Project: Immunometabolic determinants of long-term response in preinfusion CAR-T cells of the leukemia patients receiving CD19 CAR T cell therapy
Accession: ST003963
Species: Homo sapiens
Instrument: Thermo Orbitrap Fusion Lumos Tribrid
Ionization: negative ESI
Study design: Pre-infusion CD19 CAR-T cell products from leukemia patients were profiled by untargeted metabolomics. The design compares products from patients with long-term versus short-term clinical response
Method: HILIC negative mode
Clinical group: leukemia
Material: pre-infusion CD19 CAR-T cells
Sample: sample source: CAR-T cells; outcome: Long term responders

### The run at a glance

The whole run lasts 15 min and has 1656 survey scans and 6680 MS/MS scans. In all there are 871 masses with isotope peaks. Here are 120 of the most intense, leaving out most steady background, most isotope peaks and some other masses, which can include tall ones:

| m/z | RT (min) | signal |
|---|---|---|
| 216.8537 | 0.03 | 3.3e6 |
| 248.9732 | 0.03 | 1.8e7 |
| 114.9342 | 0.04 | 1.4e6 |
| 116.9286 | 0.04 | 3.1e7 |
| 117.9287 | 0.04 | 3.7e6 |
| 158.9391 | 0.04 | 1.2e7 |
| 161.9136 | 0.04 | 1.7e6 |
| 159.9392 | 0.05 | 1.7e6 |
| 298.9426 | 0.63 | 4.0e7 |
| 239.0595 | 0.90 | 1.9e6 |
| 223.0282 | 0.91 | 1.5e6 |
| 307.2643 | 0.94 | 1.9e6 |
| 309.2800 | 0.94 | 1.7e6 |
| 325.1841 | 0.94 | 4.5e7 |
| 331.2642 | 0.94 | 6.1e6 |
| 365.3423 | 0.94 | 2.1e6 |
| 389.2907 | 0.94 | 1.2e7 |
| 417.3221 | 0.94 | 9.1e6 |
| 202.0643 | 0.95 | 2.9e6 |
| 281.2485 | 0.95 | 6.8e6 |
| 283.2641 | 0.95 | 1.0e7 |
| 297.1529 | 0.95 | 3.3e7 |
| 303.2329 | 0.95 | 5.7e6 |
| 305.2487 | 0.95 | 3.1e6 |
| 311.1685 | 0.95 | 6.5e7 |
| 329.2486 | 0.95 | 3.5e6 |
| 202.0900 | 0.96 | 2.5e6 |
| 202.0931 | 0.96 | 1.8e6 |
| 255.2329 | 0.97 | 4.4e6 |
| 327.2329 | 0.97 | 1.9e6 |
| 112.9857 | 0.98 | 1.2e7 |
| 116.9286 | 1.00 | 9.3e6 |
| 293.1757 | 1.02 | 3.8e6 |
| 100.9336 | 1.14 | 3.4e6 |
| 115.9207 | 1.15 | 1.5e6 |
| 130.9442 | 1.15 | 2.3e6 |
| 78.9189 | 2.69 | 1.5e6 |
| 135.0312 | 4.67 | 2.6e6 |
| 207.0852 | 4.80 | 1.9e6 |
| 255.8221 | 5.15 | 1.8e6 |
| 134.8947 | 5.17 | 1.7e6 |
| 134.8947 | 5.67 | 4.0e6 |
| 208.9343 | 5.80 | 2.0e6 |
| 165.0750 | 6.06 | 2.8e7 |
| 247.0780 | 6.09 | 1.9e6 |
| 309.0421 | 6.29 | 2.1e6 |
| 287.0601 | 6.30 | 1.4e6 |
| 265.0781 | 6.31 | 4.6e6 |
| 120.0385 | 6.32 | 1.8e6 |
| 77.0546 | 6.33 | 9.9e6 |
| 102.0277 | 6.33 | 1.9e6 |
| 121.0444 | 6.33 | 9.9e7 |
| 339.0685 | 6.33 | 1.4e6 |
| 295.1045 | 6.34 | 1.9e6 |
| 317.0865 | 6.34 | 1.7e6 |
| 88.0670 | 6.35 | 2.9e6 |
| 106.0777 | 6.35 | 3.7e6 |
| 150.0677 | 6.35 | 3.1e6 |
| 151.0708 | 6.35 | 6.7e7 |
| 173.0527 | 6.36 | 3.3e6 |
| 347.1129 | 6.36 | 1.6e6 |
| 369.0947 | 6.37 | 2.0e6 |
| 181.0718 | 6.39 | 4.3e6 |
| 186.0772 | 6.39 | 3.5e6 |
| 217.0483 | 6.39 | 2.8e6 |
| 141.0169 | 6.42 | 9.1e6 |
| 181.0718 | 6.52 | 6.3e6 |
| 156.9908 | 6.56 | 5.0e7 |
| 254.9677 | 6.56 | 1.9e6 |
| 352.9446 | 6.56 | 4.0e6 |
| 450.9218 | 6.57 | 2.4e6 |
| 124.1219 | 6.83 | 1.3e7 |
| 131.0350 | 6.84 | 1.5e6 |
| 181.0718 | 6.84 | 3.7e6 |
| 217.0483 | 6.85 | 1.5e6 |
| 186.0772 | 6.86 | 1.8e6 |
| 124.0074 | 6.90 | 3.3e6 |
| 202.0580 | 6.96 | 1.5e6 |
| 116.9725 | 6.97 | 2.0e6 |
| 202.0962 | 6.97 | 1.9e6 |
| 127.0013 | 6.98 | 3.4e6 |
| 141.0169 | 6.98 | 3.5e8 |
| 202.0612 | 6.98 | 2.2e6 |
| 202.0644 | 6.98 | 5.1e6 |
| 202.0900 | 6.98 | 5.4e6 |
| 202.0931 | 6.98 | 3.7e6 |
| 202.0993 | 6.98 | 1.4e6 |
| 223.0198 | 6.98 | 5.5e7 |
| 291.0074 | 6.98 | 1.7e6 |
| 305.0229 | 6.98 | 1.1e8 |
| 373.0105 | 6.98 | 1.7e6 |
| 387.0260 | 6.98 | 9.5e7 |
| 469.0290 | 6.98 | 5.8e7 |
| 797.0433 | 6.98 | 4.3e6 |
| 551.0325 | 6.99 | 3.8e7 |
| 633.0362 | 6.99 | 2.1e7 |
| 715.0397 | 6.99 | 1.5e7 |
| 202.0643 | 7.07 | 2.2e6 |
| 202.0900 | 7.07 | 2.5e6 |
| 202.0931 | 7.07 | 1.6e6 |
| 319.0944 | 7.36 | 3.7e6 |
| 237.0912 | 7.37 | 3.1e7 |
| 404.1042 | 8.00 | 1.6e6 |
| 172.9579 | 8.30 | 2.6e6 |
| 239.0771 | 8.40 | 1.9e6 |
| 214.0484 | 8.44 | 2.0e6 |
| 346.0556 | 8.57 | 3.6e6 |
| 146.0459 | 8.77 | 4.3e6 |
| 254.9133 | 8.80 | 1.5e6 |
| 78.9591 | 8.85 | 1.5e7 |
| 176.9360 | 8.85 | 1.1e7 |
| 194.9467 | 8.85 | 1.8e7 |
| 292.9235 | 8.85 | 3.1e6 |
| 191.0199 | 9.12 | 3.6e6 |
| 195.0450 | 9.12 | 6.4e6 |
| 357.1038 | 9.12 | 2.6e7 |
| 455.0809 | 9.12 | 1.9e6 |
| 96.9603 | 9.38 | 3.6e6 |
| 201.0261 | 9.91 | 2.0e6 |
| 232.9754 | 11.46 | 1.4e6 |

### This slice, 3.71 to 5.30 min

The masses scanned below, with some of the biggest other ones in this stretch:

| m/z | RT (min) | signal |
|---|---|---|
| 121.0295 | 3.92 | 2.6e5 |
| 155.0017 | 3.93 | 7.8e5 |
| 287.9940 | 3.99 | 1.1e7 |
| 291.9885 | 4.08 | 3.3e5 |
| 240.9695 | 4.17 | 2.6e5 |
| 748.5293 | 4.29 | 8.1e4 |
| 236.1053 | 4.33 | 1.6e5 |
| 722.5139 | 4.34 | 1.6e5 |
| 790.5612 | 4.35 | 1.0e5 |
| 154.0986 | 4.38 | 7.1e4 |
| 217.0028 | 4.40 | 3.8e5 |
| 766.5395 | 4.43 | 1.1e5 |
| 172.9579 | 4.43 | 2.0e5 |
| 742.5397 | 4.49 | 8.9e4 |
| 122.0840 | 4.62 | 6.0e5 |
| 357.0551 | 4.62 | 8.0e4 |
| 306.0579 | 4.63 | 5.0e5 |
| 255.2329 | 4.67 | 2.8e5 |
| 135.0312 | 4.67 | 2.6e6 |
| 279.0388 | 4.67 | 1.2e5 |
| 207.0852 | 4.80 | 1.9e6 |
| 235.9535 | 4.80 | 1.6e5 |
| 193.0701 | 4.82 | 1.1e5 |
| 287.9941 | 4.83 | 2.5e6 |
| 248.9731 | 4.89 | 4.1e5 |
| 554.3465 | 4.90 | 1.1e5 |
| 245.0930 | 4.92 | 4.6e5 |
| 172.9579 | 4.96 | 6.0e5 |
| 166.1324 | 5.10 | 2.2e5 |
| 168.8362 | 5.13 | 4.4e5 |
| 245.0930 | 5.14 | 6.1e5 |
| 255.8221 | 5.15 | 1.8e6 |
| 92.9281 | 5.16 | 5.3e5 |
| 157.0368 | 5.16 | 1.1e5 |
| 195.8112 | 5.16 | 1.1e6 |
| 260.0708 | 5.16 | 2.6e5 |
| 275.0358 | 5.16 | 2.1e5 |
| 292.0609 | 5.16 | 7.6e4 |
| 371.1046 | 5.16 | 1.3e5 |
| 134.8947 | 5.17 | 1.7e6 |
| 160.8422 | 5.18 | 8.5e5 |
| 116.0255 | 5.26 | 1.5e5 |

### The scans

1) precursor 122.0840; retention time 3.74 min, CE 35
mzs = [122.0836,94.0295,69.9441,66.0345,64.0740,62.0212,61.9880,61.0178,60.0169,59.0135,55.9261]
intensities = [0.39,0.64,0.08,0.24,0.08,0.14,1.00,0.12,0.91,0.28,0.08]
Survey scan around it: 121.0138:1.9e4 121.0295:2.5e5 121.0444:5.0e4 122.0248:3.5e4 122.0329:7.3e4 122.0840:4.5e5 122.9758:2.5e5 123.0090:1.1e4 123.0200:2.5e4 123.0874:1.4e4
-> Small ions: 66.0345 C4H4N-.

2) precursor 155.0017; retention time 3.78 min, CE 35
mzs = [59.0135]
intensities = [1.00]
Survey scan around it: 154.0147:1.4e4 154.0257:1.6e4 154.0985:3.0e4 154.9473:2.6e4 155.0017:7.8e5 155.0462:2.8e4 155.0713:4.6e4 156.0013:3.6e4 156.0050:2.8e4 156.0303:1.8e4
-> Ion formula probably C3H7O5S-. The call may need more than this one scan. Estimated probability 0.84.
Chance of each structure for C3H8O5S [M-H]-:
LLQ, O=S(=O)(O)CC(O)CO 0.45
2,2-dihydroxypropane-1-sulfonic acid, CC(O)(O)CS(=O)(=O)O 0.03
something else 0.52
Assigned peaks:
59.0135 = C2H3O2- loss of CH4O3S

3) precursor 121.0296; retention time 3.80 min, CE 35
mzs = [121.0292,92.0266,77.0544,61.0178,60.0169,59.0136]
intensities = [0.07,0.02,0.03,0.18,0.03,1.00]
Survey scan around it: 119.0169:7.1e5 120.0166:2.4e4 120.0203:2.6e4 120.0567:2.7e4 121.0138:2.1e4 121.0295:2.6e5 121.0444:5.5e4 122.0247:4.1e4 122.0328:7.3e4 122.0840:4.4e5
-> Unassigned.

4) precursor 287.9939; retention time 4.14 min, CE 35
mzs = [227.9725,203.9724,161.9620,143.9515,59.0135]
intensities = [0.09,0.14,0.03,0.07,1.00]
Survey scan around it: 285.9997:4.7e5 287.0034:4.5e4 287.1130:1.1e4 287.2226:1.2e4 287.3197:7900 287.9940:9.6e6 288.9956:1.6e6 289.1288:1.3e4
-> Small ions: 59.0135 C2H3O2-. Formula candidates: C8H6N3O7S-, score 0.11.

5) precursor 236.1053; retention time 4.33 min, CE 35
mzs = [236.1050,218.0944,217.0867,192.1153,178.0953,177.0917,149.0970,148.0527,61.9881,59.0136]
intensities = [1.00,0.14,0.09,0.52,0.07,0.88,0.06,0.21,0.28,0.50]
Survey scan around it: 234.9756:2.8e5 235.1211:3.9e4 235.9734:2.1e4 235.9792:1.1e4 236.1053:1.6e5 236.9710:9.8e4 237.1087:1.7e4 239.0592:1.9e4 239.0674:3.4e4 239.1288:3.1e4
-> Precursor loses H2O to 218.0944, CO2 to 192.1153. Small ions: 59.0136 C2H3O2-. Formula candidates: C9H19NO4P-, score 0.17.

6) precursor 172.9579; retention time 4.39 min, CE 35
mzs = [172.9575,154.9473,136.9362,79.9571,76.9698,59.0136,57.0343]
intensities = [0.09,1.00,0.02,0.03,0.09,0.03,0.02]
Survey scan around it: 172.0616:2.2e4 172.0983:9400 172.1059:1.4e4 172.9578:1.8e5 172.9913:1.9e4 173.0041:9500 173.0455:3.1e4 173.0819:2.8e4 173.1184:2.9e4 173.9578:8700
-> Reads as inorganic or metal-containing ion. Estimated probability 0.80.

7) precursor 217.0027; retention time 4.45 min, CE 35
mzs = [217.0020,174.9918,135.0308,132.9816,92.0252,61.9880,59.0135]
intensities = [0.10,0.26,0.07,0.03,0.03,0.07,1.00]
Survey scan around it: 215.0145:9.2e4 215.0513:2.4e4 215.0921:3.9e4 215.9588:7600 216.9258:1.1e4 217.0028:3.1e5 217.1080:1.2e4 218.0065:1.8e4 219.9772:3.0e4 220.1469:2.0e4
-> Precursor loses C2H2O to 174.9918. Small ions: 135.0308 C5H3N4O-, 59.0135 C2H3O2-.

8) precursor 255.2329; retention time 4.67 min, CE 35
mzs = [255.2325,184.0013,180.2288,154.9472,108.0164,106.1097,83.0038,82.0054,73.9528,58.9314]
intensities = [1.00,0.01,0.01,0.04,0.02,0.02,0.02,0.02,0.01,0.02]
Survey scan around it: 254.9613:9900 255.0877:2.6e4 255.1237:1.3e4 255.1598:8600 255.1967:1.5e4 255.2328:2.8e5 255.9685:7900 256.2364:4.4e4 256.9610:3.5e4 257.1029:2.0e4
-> Ion formula probably C16H31O2-.

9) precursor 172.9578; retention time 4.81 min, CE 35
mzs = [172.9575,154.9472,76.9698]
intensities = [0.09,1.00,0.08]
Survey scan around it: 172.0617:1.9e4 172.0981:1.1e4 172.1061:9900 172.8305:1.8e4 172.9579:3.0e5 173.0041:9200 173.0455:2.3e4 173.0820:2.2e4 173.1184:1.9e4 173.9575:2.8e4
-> Precursor loses H2O to 154.9472. Formula candidates: C5H2ClN2OS-, score 0.34.

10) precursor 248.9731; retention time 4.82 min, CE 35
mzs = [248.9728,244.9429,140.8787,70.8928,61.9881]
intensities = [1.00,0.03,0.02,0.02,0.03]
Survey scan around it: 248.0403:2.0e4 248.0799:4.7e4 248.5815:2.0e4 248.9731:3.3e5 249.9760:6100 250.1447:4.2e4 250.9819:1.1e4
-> Reads as inorganic or metal-containing ion. Estimated probability 0.65.

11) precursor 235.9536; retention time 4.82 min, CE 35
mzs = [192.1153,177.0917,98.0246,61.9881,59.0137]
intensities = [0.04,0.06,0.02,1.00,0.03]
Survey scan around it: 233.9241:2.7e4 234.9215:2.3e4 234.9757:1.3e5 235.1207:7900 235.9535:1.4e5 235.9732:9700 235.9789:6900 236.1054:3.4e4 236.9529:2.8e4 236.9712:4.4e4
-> Formula candidates: C5H3ClN3O4S-, score 0.15.

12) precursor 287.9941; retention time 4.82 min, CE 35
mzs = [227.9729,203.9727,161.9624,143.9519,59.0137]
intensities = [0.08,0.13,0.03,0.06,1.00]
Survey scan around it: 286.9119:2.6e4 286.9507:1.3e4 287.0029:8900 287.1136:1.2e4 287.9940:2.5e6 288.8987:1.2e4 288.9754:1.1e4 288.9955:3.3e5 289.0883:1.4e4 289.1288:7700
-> Small ions: 59.0137 C2H3O2-. Formula candidates: C8H8N3O5P2-, score 0.14.

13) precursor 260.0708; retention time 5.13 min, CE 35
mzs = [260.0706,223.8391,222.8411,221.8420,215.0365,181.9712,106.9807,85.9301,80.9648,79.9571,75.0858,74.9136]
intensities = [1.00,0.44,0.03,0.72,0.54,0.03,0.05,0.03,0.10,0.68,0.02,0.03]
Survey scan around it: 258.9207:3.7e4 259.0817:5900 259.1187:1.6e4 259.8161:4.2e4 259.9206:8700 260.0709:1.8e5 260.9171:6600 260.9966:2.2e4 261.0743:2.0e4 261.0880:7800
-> Ion C9H14N3O4S-, likely [M-H]- of C9H15N3O4S; structure open. Estimated probability 0.94.
Assigned peaks:
80.9648 = HO3S-
106.9807 = C2H3O3S-
215.0365 = C7H9N3O3S-•
260.0706 = C9H14N3O4S- (precursor)

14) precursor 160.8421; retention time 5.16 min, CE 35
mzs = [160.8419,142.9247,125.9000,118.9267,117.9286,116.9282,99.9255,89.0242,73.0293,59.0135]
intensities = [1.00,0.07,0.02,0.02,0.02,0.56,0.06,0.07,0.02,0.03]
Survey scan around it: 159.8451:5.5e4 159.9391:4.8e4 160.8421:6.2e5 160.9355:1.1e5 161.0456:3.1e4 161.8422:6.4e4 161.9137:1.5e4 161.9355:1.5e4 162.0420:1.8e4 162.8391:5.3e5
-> Unassigned.

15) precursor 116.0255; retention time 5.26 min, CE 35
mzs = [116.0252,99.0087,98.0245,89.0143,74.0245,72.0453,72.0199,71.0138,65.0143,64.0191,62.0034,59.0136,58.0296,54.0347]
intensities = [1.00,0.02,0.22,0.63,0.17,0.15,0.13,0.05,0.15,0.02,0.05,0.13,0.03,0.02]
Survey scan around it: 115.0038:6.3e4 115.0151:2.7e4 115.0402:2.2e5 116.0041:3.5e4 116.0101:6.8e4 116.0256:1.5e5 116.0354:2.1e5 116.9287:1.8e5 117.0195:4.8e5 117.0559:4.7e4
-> Ion C6H2N3-, likely [M-H]- of C6H3N3; structure open. The spectrum may be mixed.

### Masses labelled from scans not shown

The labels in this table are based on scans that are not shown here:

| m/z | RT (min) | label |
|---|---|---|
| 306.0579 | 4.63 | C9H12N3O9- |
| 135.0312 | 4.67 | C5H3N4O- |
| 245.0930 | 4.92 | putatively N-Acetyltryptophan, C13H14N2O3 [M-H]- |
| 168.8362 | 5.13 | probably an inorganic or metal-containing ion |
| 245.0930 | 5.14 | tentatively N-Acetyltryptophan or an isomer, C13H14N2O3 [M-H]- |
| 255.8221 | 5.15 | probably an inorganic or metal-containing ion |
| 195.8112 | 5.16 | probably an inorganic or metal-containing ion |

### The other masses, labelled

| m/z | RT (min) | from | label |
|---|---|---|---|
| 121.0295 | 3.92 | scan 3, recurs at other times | no label (perhaps background, or a peak's tail) |
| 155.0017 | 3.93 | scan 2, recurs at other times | tentatively C3H7O5S- (perhaps background, or a peak's tail) |
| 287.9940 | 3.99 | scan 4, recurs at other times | no label (perhaps background, or a peak's tail) |
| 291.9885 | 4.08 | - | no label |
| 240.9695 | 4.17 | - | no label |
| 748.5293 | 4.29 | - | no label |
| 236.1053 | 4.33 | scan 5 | no label |
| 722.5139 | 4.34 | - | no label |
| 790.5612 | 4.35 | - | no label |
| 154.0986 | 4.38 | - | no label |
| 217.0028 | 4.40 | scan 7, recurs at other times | no label (perhaps background, or a peak's tail) |
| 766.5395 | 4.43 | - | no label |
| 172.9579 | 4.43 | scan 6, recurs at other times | probably an inorganic or metal-containing ion (perhaps background, or a peak's tail) |
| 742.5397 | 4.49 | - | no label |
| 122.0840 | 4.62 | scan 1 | no label |
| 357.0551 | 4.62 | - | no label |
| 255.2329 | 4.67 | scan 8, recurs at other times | tentatively C16H31O2- (perhaps background, or a peak's tail) |
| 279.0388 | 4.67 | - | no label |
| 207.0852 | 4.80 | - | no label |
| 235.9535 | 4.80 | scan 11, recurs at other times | no label (perhaps background, or a peak's tail) |
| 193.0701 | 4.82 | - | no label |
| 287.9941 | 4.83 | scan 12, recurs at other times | no label (perhaps background, or a peak's tail) |
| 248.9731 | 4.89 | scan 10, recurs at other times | probably an inorganic or metal-containing ion (perhaps background, or a peak's tail) |
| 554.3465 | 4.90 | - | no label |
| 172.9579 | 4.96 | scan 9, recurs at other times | no label (perhaps background, or a peak's tail) |
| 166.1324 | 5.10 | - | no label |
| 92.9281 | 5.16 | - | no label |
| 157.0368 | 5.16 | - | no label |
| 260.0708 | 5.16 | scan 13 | probably C9H15N3O4S [M-H]- |
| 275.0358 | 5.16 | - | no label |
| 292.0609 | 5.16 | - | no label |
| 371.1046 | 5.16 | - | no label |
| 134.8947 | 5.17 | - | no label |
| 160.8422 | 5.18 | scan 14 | no label |
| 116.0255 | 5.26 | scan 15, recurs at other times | probably C6H3N3 [M-H]- (the spectrum may be mixed) (perhaps background, or a peak's tail) |